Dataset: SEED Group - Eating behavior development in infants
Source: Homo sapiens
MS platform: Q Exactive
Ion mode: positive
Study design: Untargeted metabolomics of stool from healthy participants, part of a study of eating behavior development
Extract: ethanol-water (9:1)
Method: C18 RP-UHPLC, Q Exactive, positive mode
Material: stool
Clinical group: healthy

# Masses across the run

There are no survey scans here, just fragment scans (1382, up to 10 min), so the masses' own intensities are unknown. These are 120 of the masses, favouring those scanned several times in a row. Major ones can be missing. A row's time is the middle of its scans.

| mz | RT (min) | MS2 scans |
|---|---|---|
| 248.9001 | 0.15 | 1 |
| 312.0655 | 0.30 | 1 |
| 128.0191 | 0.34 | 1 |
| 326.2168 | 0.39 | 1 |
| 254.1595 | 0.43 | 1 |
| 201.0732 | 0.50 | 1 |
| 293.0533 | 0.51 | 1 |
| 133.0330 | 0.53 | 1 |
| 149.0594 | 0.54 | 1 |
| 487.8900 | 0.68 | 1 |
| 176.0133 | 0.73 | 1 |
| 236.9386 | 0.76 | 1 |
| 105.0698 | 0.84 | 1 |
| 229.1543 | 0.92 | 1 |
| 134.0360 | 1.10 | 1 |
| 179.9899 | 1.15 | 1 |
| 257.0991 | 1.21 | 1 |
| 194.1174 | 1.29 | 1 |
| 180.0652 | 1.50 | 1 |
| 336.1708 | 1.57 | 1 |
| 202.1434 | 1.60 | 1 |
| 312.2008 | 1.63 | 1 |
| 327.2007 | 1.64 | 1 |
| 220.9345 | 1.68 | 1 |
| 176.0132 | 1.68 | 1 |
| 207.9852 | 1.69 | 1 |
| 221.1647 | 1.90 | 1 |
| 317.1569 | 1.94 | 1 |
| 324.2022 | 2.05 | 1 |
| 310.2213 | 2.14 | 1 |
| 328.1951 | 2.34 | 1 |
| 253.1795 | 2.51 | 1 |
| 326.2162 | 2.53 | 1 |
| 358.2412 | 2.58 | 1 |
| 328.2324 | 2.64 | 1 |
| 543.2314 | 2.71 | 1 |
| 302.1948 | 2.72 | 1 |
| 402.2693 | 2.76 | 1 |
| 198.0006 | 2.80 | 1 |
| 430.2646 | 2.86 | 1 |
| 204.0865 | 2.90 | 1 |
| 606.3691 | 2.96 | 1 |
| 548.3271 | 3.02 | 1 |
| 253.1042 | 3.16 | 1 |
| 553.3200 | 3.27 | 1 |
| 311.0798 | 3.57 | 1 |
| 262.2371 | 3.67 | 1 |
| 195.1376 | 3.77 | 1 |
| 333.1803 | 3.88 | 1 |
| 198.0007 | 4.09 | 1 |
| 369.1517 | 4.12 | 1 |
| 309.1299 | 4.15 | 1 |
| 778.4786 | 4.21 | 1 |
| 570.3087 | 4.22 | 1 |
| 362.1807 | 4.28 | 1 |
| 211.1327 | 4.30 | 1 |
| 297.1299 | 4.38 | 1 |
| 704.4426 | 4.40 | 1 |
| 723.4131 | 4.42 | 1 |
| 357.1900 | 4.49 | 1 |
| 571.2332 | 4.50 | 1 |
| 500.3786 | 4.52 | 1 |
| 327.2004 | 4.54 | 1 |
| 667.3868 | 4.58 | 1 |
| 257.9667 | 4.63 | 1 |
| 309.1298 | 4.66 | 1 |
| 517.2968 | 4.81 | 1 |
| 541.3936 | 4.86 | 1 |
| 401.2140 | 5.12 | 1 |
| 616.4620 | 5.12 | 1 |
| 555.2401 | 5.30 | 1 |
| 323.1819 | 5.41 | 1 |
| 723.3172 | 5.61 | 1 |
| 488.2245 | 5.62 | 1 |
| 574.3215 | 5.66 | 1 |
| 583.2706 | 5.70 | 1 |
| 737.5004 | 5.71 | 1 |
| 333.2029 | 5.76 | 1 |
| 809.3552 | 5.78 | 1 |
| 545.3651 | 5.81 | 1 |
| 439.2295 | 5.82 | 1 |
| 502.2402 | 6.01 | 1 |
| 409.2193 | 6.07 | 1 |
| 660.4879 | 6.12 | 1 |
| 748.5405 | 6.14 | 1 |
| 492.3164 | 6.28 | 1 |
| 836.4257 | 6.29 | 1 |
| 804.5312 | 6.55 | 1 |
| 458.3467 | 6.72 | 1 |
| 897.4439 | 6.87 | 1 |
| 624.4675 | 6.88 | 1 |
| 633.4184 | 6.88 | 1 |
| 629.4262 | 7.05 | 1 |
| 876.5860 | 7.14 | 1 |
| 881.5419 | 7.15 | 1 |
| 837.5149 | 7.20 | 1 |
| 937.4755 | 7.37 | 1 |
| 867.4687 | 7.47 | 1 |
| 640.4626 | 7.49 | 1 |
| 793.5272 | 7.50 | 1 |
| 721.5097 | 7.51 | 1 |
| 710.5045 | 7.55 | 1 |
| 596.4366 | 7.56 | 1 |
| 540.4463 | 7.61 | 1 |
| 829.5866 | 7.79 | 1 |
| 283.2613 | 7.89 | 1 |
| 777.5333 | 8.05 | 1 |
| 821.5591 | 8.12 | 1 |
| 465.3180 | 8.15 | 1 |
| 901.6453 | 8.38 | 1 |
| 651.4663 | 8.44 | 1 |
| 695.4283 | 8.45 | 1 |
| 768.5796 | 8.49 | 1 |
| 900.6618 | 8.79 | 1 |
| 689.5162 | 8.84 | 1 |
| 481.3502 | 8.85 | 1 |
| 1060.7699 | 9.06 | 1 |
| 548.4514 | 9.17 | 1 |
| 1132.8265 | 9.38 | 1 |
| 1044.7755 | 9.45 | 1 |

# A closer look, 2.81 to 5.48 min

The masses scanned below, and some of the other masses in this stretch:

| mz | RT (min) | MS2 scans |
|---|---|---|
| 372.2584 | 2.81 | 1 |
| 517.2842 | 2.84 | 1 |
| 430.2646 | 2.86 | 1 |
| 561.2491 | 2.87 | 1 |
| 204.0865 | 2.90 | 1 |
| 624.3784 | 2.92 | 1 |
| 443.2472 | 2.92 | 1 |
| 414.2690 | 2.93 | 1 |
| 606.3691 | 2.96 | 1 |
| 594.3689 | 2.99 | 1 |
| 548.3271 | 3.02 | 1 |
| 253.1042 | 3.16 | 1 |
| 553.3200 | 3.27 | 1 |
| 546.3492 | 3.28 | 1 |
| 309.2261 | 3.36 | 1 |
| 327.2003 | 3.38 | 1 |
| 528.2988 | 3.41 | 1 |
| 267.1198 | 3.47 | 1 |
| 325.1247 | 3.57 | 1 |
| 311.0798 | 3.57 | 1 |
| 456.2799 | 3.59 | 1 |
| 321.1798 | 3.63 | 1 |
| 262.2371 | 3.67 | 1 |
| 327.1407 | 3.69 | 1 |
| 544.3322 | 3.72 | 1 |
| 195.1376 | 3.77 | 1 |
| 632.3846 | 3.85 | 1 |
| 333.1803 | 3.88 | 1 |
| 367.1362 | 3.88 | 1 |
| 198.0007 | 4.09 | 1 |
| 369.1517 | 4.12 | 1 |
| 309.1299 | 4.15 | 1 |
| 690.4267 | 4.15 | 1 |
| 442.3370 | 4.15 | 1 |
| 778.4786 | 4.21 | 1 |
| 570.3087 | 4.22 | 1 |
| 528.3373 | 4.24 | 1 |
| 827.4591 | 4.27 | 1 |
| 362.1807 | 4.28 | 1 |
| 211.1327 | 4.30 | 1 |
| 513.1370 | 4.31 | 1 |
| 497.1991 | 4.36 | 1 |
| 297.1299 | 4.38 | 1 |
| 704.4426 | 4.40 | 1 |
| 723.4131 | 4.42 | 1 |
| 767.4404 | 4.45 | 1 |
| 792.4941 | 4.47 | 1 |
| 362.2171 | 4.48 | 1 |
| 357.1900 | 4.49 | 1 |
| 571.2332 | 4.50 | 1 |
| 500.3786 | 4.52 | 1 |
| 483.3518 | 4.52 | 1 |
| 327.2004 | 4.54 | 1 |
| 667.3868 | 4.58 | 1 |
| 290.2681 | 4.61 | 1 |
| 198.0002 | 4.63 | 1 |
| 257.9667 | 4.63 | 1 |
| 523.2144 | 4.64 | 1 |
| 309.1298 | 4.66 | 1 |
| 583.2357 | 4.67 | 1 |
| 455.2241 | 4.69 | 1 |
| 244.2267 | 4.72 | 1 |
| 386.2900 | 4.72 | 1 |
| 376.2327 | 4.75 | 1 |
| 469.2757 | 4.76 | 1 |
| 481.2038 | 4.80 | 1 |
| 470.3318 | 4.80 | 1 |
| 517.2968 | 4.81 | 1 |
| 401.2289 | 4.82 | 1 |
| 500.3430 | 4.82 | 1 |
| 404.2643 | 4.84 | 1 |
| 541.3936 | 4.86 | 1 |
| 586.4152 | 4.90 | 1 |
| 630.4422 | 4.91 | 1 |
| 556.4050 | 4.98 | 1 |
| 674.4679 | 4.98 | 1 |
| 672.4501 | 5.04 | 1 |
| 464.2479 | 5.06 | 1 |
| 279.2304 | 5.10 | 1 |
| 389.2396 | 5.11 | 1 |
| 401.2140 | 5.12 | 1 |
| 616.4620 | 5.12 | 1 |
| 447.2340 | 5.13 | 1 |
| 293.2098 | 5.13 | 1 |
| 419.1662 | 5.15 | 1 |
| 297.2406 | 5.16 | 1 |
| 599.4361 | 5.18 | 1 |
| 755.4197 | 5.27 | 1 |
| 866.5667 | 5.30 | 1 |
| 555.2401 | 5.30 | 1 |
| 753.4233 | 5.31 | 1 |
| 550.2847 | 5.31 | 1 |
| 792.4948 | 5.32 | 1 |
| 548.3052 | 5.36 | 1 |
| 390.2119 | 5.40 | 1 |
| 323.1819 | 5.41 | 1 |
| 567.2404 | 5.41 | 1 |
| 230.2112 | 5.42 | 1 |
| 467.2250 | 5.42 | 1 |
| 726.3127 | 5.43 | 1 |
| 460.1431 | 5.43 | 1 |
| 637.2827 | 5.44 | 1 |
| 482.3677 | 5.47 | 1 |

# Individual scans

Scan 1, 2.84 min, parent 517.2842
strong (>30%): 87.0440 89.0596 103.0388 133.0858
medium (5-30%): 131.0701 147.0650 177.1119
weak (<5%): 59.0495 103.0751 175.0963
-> Ion C22H45O13+; neutral C22H44O13, RDBE 1; structure open.
Fragment ions:
59.0495 C3H7O+
87.0440 C4H7O2+
89.0596 C4H9O2+
103.0388 C4H7O3+
131.0701 C6H11O3+
147.0650 C6H11O4+
177.1119 C8H17O4+

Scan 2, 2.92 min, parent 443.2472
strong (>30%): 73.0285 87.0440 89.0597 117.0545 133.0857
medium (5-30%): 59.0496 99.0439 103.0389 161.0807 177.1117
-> Likely formula C19H38O11 ([M+H]+, ion C19H39O11+).
Structure candidates for C19H38O11 [M+H]+, most likely first:
COC(=O)COCCOCCOCCOCCOCCOCCOCCOCCO 0.43
O=C(O)CCOCCOCCOCCOCCOCCOCCOCCOCCO 0.10
none of these 0.47
Fragment ions:
59.0496 C3H7O+
73.0285 C3H5O2+
87.0440 C4H7O2+
89.0597 C4H9O2+
99.0439 C5H7O2+
103.0389 C4H7O3+
117.0545 C5H9O3+
161.0807 C7H13O4+
177.1117 C8H17O4+

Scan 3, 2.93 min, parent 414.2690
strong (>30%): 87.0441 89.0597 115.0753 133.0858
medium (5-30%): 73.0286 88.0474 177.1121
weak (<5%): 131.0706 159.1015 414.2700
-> Likely formula C18H36O9 ([M+NH4]+, ion C18H40NO9+). Likely class: Organooxygen compounds.
Structure candidates for C18H36O9 [M+NH4]+, most likely first:
C=COCCOCCOCCOCCOCCOCCOCCOCCO 0.46
CCCC(=O)OCCOCCOCCOCCOCCOCCOCCO 0.05
1,4,7,10,13,16,19,22,25-nonaoxacycloheptacosane, C1COCCOCCOCCOCCOCCOCCOCCOCCO1 0.03
none of these 0.46
Fragment ions:
73.0286 C3H5O2+
87.0441 C4H7O2+
89.0597 C4H9O2+
115.0753 C6H11O2+
159.1015 C8H15O3+
177.1121 C8H17O4+
414.2700 C18H40NO9+ (precursor)

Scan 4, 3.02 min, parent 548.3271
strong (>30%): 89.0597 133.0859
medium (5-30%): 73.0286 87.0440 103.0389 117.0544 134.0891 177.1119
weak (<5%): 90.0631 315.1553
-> Likely formula C23H46O13 ([M+NH4]+, ion C23H50NO13+).
Structure candidates for C23H46O13 [M+NH4]+, most likely first:
O=C(O)CCOCCOCCOCCOCCOCCOCCOCCOCCOCCOCCO 0.20
COC(=O)COCCOCCOCCOCCOCCOCCOCCOCCOCCOCCO 0.12
O=COCCOCCOCCOCCOCCOCCOCCOCCOCCOCCOCCO (in silico) 0.11
none of these 0.57
Fragment ions:
73.0286 C3H5O2+
87.0440 C4H7O2+
89.0597 C4H9O2+
103.0389 C4H7O3+
117.0544 C5H9O3+
177.1119 C8H17O4+

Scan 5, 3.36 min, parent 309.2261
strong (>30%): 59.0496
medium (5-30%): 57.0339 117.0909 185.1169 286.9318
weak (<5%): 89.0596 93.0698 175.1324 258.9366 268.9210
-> Likely formula C15H32O6 ([M+H]+, ion C15H33O6+).
Structure candidates for C15H32O6 [M+H]+, most likely first:
PPG (5), CC(O)COC(C)COC(C)COC(C)COC(C)CO 0.28
CC(O)COCC(C)OC(C)COCC(C)OC(C)CO 0.08
CC(O)COC(C)COCC(C)OCC(C)OCC(C)O 0.04
OCCCOCCCOCCCOCCCOCCCO 0.03
none of these 0.57
Fragment ions:
57.0339 C3H5O+
59.0496 C3H7O+
93.0698 C7H9+
117.0909 C6H13O2+

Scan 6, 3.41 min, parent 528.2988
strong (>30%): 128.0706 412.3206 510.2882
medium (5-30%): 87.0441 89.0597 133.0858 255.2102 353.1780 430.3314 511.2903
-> Likely formula C27H45NO7S ([M+H]+, ion C27H46NO7S+).
Fragment ions:
87.0441 C4H7O2+
128.0706 C6H10NO2+
255.2102 C19H27+
353.1780 C19H29O4S+
430.3314 C27H44NO3+ loss of H2O4S
510.2882 C27H44NO6S+ loss of H2O

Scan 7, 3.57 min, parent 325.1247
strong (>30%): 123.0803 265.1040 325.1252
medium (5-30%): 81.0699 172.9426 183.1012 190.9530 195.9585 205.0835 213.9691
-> Likely formula C14H22O7 ([M+Na]+, ion C14H22NaO7+).
Structure candidates for C14H22O7 [M+Na]+, most likely first:
(5,6-diacetyloxy-3,4-dimethyloxan-2-yl)methyl acetate, CC(=O)OCC1OC(OC(C)=O)C(OC(C)=O)C(C)C1C 0.19
CC(=O)OCC(OC(C)=O)C1CCC(C(C)OC(C)=O)O1 0.07
(3,6-diacetyloxy-4,5-dimethyloxan-2-yl)methyl acetate, CC(=O)OCC1OC(OC(C)=O)C(C)C(C)C1OC(C)=O 0.06
(3,4-diacetyloxy-5,6-dimethyloxan-2-yl)methyl acetate, CC(=O)OCC1OC(C)C(C)C(OC(C)=O)C1OC(C)=O 0.05
(3,5-diacetyloxy-4,6-dimethyloxan-2-yl)methyl acetate, CC(=O)OCC1OC(C)C(OC(C)=O)C(C)C1OC(C)=O 0.05
none of these 0.58
Fragment ions:
81.0699 C6H9+
123.0803 C8H11O+
183.1012 C10H15O3+
205.0835 C10H14NaO3+
265.1040 C12H18NaO5+ loss of C2H4O2
325.1252 C14H22NaO7+ (precursor)

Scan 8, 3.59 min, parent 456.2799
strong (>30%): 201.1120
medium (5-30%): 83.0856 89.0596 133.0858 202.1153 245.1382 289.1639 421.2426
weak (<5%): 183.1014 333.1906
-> Likely formula C20H38O10 ([M+NH4]+, ion C20H42NO10+).
Structure candidates for C20H38O10 [M+NH4]+, most likely first:
O=C(O)CCCCCCC(=O)OCCOCCOCCOCCOCCOCCO (in silico) 0.18
none of these 0.82
Fragment ions:
83.0856 C6H11+
89.0596 C4H9O2+
183.1014 C10H15O3+
201.1120 C10H17O4+
245.1382 C12H21O5+
421.2426 C20H37O9+ loss of H2O + NH3

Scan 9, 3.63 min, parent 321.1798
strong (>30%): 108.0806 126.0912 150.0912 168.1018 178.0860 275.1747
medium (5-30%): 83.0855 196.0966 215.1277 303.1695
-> Likely formula C17H24N2O4 ([M+H]+, ion C17H25N2O4+).
Fragment ions:
83.0855 C6H11+
108.0806 C7H10N+
126.0912 C7H12NO+
150.0912 C9H12NO+
168.1018 C9H14NO2+
178.0860 C10H12NO2+
196.0966 C10H14NO3+
215.1277 C11H19O4+
275.1747 C16H23N2O2+ loss of CH2O2
303.1695 C17H23N2O3+ loss of H2O

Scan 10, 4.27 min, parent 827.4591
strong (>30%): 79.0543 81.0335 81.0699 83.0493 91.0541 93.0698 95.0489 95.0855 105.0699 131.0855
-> Likely formula C37H72O18 ([M+Na]+, ion C37H72NaO18+). Another ion of the same compound would help confirm this.
Fragment ions:
79.0543 C6H7+
81.0335 C5H5O+
81.0699 C6H9+
83.0493 C5H7O+
91.0541 C7H7+
93.0698 C7H9+
95.0489 C6H7O+
95.0855 C7H11+
105.0699 C8H9+
131.0855 C10H11+

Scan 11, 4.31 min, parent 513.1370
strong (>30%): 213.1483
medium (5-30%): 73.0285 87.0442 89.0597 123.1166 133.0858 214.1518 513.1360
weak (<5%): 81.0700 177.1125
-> By mass alone: 123.1166 C9H15+, 89.0597 C4H9O2+, 87.0442 C4H7O2+, 73.0285 C3H5O2+. Possible markers: 89.0597 (polyethylene glycol unit). Formula candidates: C26H25O11+, score 0.33. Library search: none.

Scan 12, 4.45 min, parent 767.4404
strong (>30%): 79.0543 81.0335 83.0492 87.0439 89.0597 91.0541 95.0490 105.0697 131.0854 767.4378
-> By mass alone: 131.0854 C10H11+, 105.0697 C8H9+, 91.0541 C7H7+, 89.0597 C4H9O2+, 87.0439 C4H7O2+, 83.0492 C5H7O+, 79.0543 C6H7+. Possible markers: 91.0541 (benzyl or tropylium), 89.0597 (polyethylene glycol unit). No formula scored well. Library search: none.

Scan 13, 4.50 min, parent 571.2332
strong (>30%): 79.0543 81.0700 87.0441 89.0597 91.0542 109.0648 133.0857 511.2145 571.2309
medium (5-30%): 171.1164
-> Precursor loses C2H4O2 to 511.2145. By mass alone: 171.1164 C13H15+, 91.0542 C7H7+, 89.0597 C4H9O2+, 87.0441 C4H7O2+, 81.0700 C6H9+, 79.0543 C6H7+. Possible markers: 91.0542 (benzyl or tropylium), 89.0597 (polyethylene glycol unit). Formula candidates: C22H39N2O15+, score 0.41. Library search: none.

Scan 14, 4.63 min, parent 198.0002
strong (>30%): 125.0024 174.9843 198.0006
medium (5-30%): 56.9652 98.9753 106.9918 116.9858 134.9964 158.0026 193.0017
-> Reads as calcium adduct ion (CaC5H8N3OS+).

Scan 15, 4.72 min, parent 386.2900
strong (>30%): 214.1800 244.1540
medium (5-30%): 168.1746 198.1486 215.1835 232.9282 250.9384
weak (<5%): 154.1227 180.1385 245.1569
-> Tentative composition C21H40NO5+.
Fragment ions:
168.1746 C11H22N+
198.1486 C11H20NO2+
214.1800 C12H24NO2+
244.1540 C12H22NO4+

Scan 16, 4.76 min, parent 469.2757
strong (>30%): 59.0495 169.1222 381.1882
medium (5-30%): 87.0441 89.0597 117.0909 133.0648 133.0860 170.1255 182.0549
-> By mass alone: 89.0597 C4H9O2+, 87.0441 C4H7O2+, 59.0495 C3H7O+. Possible markers: 89.0597 (polyethylene glycol unit). Formula candidates: C23H42NaO8+, score 0.22. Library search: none.

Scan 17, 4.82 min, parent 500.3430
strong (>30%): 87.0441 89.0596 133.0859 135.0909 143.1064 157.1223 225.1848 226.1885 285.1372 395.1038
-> [M+NH4]+ of C23H46O10, probably CCCCCCC(=O)OCCOCCOCCOCCOCCOCCOCCOCCO.
Structure candidates for C23H46O10 [M+NH4]+, most likely first:
CCCCCCC(=O)OCCOCCOCCOCCOCCOCCOCCOCCO 0.71
none of these 0.29
Fragment ions:
87.0441 C4H7O2+
89.0596 C4H9O2+ (*CCOCCO)
143.1064 C8H15O2+ (*COC(=O)CCCCCC)
157.1223 C9H17O2+ (*CCOC(=O)CCCCCC)
225.1848 C14H25O2+

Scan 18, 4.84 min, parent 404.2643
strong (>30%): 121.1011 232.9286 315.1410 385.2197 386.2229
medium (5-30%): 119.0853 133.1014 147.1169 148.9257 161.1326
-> Tentative composition C20H38NO7+.

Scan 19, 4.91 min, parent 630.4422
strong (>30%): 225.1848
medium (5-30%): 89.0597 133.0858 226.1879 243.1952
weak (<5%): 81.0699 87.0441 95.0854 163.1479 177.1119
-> Likely formula C30H60O12 ([M+NH4]+, ion C30H64NO12+).
Fragment ions:
89.0597 C4H9O2+
225.1848 C14H25O2+
243.1952 C14H27O3+

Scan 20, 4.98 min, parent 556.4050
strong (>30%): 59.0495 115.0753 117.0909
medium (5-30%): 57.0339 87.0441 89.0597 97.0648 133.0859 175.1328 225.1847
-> Likely formula C27H54O10 ([M+NH4]+, ion C27H58NO10+). Likely class: Organooxygen compounds.
Structure candidates for C27H54O10 [M+NH4]+, most likely first:
CC(O)COC(C)COC(C)COC(C)COC(C)COC(C)COC(C)COC(C)COCC1CO1 (in silico) 0.11
CC(CO)OCC(C)OCC(C)OCC(C)OCC(C)OCC(C)OCC(C)OCC(C)OCC1CO1 (in silico) 0.03
none of these 0.86
Fragment ions:
57.0339 C3H5O+
59.0495 C3H7O+
87.0441 C4H7O2+
89.0597 C4H9O2+
97.0648 C6H9O+
115.0753 C6H11O2+
117.0909 C6H13O2+
175.1328 C9H19O3+
225.1847 C14H25O2+

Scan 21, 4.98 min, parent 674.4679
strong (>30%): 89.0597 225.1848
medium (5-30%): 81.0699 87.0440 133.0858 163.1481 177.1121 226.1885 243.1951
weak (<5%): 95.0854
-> Likely formula C32H64O13 ([M+NH4]+, ion C32H68NO13+). Likely class: Fatty Acyls.
Structure candidates for C32H64O13 [M+NH4]+, most likely first:
O=C(CCCCCCCCCCCO)OCCOCCOCCOCCOCCOCCOCCOCCOCCOCCO (in silico) 0.12
O=C(O)CCCCCCCCCCCOCCOCCOCCOCCOCCOCCOCCOCCOCCOCCO (in silico) 0.03
none of these 0.85
Fragment ions:
81.0699 C6H9+
87.0440 C4H7O2+
89.0597 C4H9O2+
95.0854 C7H11+
163.1481 C12H19+
177.1121 C8H17O4+
225.1848 C14H25O2+
243.1951 C14H27O3+

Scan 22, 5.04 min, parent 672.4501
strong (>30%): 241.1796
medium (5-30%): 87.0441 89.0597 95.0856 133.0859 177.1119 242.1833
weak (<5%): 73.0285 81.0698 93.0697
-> Likely formula C32H62O13 ([M+NH4]+, ion C32H66NO13+).
Fragment ions:
81.0698 C6H9+
87.0441 C4H7O2+
89.0597 C4H9O2+
95.0856 C7H11+
177.1119 C8H17O4+
241.1796 C14H25O3+

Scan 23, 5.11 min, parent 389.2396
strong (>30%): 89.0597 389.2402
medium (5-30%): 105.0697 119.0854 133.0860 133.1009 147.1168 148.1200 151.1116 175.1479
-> By mass alone: 147.1168 C11H15+, 119.0854 C9H11+, 105.0697 C8H9+, 89.0597 C4H9O2+. Possible markers: 89.0597 (polyethylene glycol unit). Formula candidates: C17H33N4O6+, score 0.28. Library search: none.

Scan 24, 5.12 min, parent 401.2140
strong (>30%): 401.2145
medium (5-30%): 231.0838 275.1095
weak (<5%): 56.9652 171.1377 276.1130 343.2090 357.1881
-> Likely formula C18H34O8 ([M+Na]+, ion C18H34NaO8+).
Structure candidates for C18H34O8 [M+Na]+, most likely first:
CCCCCCCC(=O)OCCOCCOCCOCCOCC(=O)O 0.48
CCCCC(CC)C(=O)OCCOCCOCCOCCOCC(=O)O 0.25
none of these 0.27
Fragment ions:
231.0838 C8H16NaO6+
275.1095 C10H20NaO7+
343.2090 C16H32NaO6+ loss of C2H2O2
357.1881 C16H30NaO7+ loss of C2H4O
401.2145 C18H34NaO8+ (precursor)

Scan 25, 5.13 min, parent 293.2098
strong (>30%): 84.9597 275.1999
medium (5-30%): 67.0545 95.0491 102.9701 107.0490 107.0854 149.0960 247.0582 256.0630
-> Likely formula C18H28O3 ([M+H]+, ion C18H29O3+). Likely class: Fatty Acyls.
Structure candidates for C18H28O3 [M+H]+, most likely first:
10-OPDA, CCC=CCC1C=CC(=O)C1CCCCCCCC(=O)O 0.07
8-[5-[(E)-hex-1-enyl]furan-2-yl]octanoic acid, CCCCC=Cc1ccc(CCCCCCCC(=O)O)o1 0.05
FA 18:4+1O, CCC=CCC1C(=O)C=CC1CCCCCCCC(=O)O 0.04
none of these 0.84
Fragment ions:
67.0545 C5H7+
95.0491 C6H7O+
107.0490 C7H7O+
107.0854 C8H11+
149.0960 C10H13O+
275.1999 C18H27O2+ loss of H2O

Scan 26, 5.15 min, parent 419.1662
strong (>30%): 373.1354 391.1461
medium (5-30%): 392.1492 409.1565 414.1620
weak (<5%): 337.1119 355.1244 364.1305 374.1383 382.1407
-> Formula candidates: C20H25FN4O3P+, score 0.82. If right, neutral C20H24FN4O3P, [M+H]+. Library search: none.

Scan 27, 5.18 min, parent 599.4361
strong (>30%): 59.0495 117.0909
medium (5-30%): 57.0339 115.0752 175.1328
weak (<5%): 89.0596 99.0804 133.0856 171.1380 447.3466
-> Level 2: PPG (10) | C30H62O11 | [M+H]+ | CC(O)COC(C)COC(C)COC(C)COC(C)COC(C)COC(C)COC(C)COC(C)COC(C)CO.
Fragment ions:
57.0339 C3H5O+
59.0495 C3H7O+
99.0804 C6H11O+
115.0752 C6H11O2+
117.0909 C6H13O2+
175.1328 C9H19O3+

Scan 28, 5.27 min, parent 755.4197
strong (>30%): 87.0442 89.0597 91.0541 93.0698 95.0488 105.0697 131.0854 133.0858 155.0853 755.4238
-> Formula candidates: C39H63O14+, score 0.54. If right, neutral C39H62O14, [M+H]+. If C39H63O14+: peaks explained: 155.0853 C12H11+, 131.0854 C10H11+, 105.0697 C8H9+, 95.0488 C6H7O+, 93.0698 C7H9+, 91.0541 C7H7+, 89.0597 C4H9O2+, 87.0442 C4H7O2+. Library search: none.

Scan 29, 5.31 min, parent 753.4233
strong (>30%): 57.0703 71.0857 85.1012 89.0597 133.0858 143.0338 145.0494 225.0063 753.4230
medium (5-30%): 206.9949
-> Likely formula C34H66O16 ([M+Na]+, ion C34H66NaO16+). Another ion of the same compound would help confirm this.
Fragment ions:
57.0703 C4H9+
71.0857 C5H11+
85.1012 C6H13+
89.0597 C4H9O2+
143.0338 C6H7O4+
145.0494 C6H9O4+
753.4230 C34H66NaO16+ (precursor)

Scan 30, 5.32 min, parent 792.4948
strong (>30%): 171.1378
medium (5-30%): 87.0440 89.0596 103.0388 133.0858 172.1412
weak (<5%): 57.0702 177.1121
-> Likely formula C36H70O17 ([M+NH4]+, ion C36H74NO17+).
Fragment ions:
57.0702 C4H9+
87.0440 C4H7O2+
89.0596 C4H9O2+
103.0388 C4H7O3+
171.1378 C10H19O2+

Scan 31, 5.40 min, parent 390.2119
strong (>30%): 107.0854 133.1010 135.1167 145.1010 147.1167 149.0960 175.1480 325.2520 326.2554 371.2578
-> Likely formula C18H28O8 ([M+NH4]+, ion C18H32NO8+). This scan alone may not settle the call.
Fragment ions:
107.0854 C8H11+
135.1167 C10H15+
145.1010 C11H13+
147.1167 C11H15+
149.0960 C10H13O+
175.1480 C13H19+

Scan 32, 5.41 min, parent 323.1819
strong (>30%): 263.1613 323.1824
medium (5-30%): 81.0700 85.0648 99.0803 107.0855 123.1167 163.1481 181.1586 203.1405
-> Likely formula C16H28O5 ([M+Na]+, ion C16H28NaO5+).
Fragment ions:
81.0700 C6H9+
85.0648 C5H9O+
99.0803 C6H11O+
107.0855 C8H11+
123.1167 C9H15+
163.1481 C12H19+
181.1586 C12H21O+
203.1405 C12H20NaO+
263.1613 C14H24NaO3+ loss of C2H4O2
323.1824 C16H28NaO5+ (precursor)

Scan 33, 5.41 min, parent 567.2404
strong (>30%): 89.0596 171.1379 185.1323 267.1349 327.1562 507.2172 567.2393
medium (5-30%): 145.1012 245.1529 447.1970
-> Tentative composition C26H40NaO12+.
Fragment ions:
89.0596 C4H9O2+
145.1012 C11H13+
171.1379 C10H19O2+
185.1323 C14H17+
245.1529 C16H21O2+
267.1349 C16H20NaO2+
327.1562 C18H24NaO4+
447.1970 C22H32NaO8+
507.2172 C24H36NaO10+ loss of C2H4O2
567.2393 C26H40NaO12+ (precursor)

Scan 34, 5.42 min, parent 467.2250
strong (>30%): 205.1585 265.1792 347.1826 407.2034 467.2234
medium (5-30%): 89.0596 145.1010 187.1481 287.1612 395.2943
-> Likely formula C22H36O9 ([M+Na]+, ion C22H36NaO9+).
Fragment ions:
89.0596 C4H9O2+
145.1010 C11H13+
187.1481 C14H19+
205.1585 C14H21O+
265.1792 C16H25O3+
287.1612 C16H24NaO3+
347.1826 C18H28NaO5+
407.2034 C20H32NaO7+ loss of C2H4O2
467.2234 C22H36NaO9+ (precursor)

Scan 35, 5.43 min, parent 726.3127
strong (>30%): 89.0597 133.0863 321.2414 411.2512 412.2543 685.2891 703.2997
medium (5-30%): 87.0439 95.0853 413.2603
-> By mass alone: 95.0853 C7H11+, 89.0597 C4H9O2+, 87.0439 C4H7O2+. Possible markers: 89.0597 (polyethylene glycol unit). No formula scored well. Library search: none.

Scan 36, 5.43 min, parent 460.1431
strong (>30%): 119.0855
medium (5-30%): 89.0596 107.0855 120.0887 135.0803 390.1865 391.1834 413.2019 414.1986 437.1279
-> By mass alone: 119.0855 C9H11+, 107.0855 C8H11+, 89.0596 C4H9O2+. Formula candidates: C19H26NO12+, score 0.17. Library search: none.

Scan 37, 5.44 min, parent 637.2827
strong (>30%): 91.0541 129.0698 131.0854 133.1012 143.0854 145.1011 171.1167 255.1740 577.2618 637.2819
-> Tentative composition C30H46NaO13+.
Fragment ions:
91.0541 C7H7+
129.0698 C10H9+
131.0854 C10H11+
143.0854 C11H11+
145.1011 C11H13+
171.1167 C13H15+
255.1740 C18H23O+
577.2618 C28H42NaO11+ loss of C2H4O2
637.2819 C30H46NaO13+ (precursor)

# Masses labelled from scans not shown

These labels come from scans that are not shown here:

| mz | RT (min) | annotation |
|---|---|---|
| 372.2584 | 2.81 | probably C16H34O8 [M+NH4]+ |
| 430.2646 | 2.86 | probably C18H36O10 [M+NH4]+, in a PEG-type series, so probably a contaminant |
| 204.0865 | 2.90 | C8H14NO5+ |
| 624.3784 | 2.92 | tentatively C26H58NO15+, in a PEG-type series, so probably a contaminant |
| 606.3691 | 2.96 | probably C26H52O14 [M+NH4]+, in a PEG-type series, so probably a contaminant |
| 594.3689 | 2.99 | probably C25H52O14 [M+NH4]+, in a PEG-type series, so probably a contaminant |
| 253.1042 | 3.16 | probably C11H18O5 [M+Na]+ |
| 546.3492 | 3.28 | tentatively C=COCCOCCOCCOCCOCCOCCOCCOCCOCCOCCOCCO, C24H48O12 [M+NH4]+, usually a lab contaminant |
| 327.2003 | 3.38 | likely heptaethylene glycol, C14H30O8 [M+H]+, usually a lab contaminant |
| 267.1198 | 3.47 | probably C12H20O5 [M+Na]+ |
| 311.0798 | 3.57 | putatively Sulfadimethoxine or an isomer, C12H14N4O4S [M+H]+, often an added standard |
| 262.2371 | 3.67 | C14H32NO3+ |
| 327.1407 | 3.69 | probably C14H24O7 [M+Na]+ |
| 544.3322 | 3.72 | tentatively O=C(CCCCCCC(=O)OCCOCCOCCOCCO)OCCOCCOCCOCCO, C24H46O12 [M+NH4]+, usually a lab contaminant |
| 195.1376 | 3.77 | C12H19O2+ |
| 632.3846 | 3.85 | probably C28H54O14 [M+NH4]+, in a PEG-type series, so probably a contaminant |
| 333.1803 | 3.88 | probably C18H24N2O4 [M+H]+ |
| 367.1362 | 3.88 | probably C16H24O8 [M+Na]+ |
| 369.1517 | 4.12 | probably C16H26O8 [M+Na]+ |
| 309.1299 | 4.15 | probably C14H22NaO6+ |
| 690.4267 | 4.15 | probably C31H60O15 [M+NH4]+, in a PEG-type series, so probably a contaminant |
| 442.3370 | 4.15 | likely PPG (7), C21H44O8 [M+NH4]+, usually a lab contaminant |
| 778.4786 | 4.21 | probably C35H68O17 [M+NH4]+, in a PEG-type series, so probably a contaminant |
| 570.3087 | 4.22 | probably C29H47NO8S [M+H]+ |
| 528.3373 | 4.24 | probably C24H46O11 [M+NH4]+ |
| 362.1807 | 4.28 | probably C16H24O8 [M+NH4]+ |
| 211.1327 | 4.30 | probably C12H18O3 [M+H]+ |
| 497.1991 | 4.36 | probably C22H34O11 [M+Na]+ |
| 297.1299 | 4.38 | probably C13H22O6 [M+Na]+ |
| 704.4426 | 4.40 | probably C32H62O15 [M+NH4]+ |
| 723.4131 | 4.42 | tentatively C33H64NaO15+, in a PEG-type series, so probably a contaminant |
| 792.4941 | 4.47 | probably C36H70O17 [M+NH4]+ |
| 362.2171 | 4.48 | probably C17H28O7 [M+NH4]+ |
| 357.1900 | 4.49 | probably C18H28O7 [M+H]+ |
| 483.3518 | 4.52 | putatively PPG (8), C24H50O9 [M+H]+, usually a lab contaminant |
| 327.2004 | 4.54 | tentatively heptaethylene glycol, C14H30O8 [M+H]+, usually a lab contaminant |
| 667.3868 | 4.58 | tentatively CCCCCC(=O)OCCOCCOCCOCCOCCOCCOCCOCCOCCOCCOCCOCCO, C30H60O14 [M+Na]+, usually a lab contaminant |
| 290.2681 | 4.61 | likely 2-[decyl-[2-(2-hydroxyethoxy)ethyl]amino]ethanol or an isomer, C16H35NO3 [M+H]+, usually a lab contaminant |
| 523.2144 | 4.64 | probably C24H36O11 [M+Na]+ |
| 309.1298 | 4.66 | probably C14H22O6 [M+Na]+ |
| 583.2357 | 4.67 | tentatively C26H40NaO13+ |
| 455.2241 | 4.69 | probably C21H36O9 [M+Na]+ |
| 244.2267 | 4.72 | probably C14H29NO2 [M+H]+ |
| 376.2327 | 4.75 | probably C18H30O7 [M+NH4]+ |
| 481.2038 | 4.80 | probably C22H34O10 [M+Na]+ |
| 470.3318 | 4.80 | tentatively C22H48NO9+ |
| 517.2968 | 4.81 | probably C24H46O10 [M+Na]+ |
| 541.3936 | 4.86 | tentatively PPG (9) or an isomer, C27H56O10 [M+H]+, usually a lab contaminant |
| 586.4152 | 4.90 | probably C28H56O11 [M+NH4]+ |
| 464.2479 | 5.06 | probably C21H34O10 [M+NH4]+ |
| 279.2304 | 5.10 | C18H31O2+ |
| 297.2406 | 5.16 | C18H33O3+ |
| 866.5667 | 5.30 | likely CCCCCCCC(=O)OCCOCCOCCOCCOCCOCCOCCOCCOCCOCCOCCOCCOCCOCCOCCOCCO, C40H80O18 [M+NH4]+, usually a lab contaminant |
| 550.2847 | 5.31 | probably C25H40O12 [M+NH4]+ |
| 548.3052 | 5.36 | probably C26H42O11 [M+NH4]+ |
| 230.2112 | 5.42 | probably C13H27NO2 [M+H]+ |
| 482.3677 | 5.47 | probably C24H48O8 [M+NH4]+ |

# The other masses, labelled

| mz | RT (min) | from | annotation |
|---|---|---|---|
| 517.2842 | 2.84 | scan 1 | C22H45O13+ |
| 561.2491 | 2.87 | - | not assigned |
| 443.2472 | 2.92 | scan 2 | probably C19H38O11 [M+H]+ |
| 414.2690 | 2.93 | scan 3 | probably C18H36O9 [M+NH4]+ |
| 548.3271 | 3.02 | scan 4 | probably C23H46O13 [M+NH4]+ |
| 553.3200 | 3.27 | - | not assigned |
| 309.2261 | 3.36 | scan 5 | probably C15H32O6 [M+H]+ |
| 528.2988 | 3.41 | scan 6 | probably C27H45NO7S [M+H]+ |
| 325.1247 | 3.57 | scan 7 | probably C14H22O7 [M+Na]+ |
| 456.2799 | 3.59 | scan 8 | probably C20H38O10 [M+NH4]+, in a PEG-type series, so probably a contaminant |
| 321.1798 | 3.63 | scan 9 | probably C17H24N2O4 [M+H]+ |
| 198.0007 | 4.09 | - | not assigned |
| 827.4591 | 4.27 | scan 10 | probably C37H72O18 [M+Na]+ |
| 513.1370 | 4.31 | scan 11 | not assigned |
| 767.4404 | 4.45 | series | probably an ethoxylated polymer, in a series with steps of C2H4O |
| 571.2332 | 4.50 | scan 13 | not assigned |
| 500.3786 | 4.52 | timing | probably [M+NH4]+ of the molecule that gives 483.3518 (putatively PPG (8)), usually a lab contaminant |
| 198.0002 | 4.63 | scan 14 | probably a calcium adduct ion |
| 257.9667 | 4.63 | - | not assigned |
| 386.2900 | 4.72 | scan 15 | tentatively C21H40NO5+ |
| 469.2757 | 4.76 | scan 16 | not assigned |
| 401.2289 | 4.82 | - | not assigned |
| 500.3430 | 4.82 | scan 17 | likely CCCCCCC(=O)OCCOCCOCCOCCOCCOCCOCCOCCO, C23H46O10 [M+NH4]+, usually a lab contaminant |
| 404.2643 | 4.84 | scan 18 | tentatively C20H38NO7+ |
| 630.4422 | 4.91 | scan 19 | probably C30H60O12 [M+NH4]+ |
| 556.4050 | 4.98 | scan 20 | probably C27H54O10 [M+NH4]+ |
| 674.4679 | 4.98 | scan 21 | probably C32H64O13 [M+NH4]+ |
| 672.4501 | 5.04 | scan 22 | probably C32H62O13 [M+NH4]+ |
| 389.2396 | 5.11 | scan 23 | not assigned |
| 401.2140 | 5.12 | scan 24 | probably C18H34O8 [M+Na]+ |
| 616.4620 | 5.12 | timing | probably [M+NH4]+ of the molecule that gives 599.4361 (putatively PPG (10)), usually a lab contaminant |
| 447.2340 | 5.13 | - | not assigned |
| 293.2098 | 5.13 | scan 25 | probably C18H28O3 [M+H]+ |
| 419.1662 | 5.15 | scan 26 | not assigned |
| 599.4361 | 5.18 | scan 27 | putatively PPG (10), C30H62O11 [M+H]+, usually a lab contaminant |
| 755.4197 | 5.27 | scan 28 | not assigned |
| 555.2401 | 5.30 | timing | probably [M+Na]+ of the molecule that gives 550.2847 (C25H40O12) |
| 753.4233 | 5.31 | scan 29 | probably C34H66O16 [M+Na]+ |
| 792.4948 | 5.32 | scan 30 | probably C36H70O17 [M+NH4]+ |
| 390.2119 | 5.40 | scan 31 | probably C18H28O8 [M+NH4]+ |
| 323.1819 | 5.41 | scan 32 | probably C16H28O5 [M+Na]+ |
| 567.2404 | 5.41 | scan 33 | tentatively C26H40NaO12+ |
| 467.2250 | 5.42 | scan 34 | probably C22H36O9 [M+Na]+ |
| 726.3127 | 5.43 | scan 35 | not assigned |
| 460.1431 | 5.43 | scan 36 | not assigned |
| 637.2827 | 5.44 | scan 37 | tentatively C30H46NaO13+ |

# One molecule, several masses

- At 4.52 min, 2 masses probably come from one molecule, putatively PPG (8) (C24H50O9), usually a lab contaminant: 483.3518 [M+H]+ and 500.3786 [M+NH4]+.
- At 5.18 min, 2 masses probably come from one molecule, putatively PPG (10) (C30H62O11), usually a lab contaminant: 599.4361 [M+H]+ and 616.4620 [M+NH4]+.
- At 5.31 min, 2 masses probably come from one molecule, C25H40O12: 550.2847 [M+NH4]+ and 555.2401 [M+Na]+.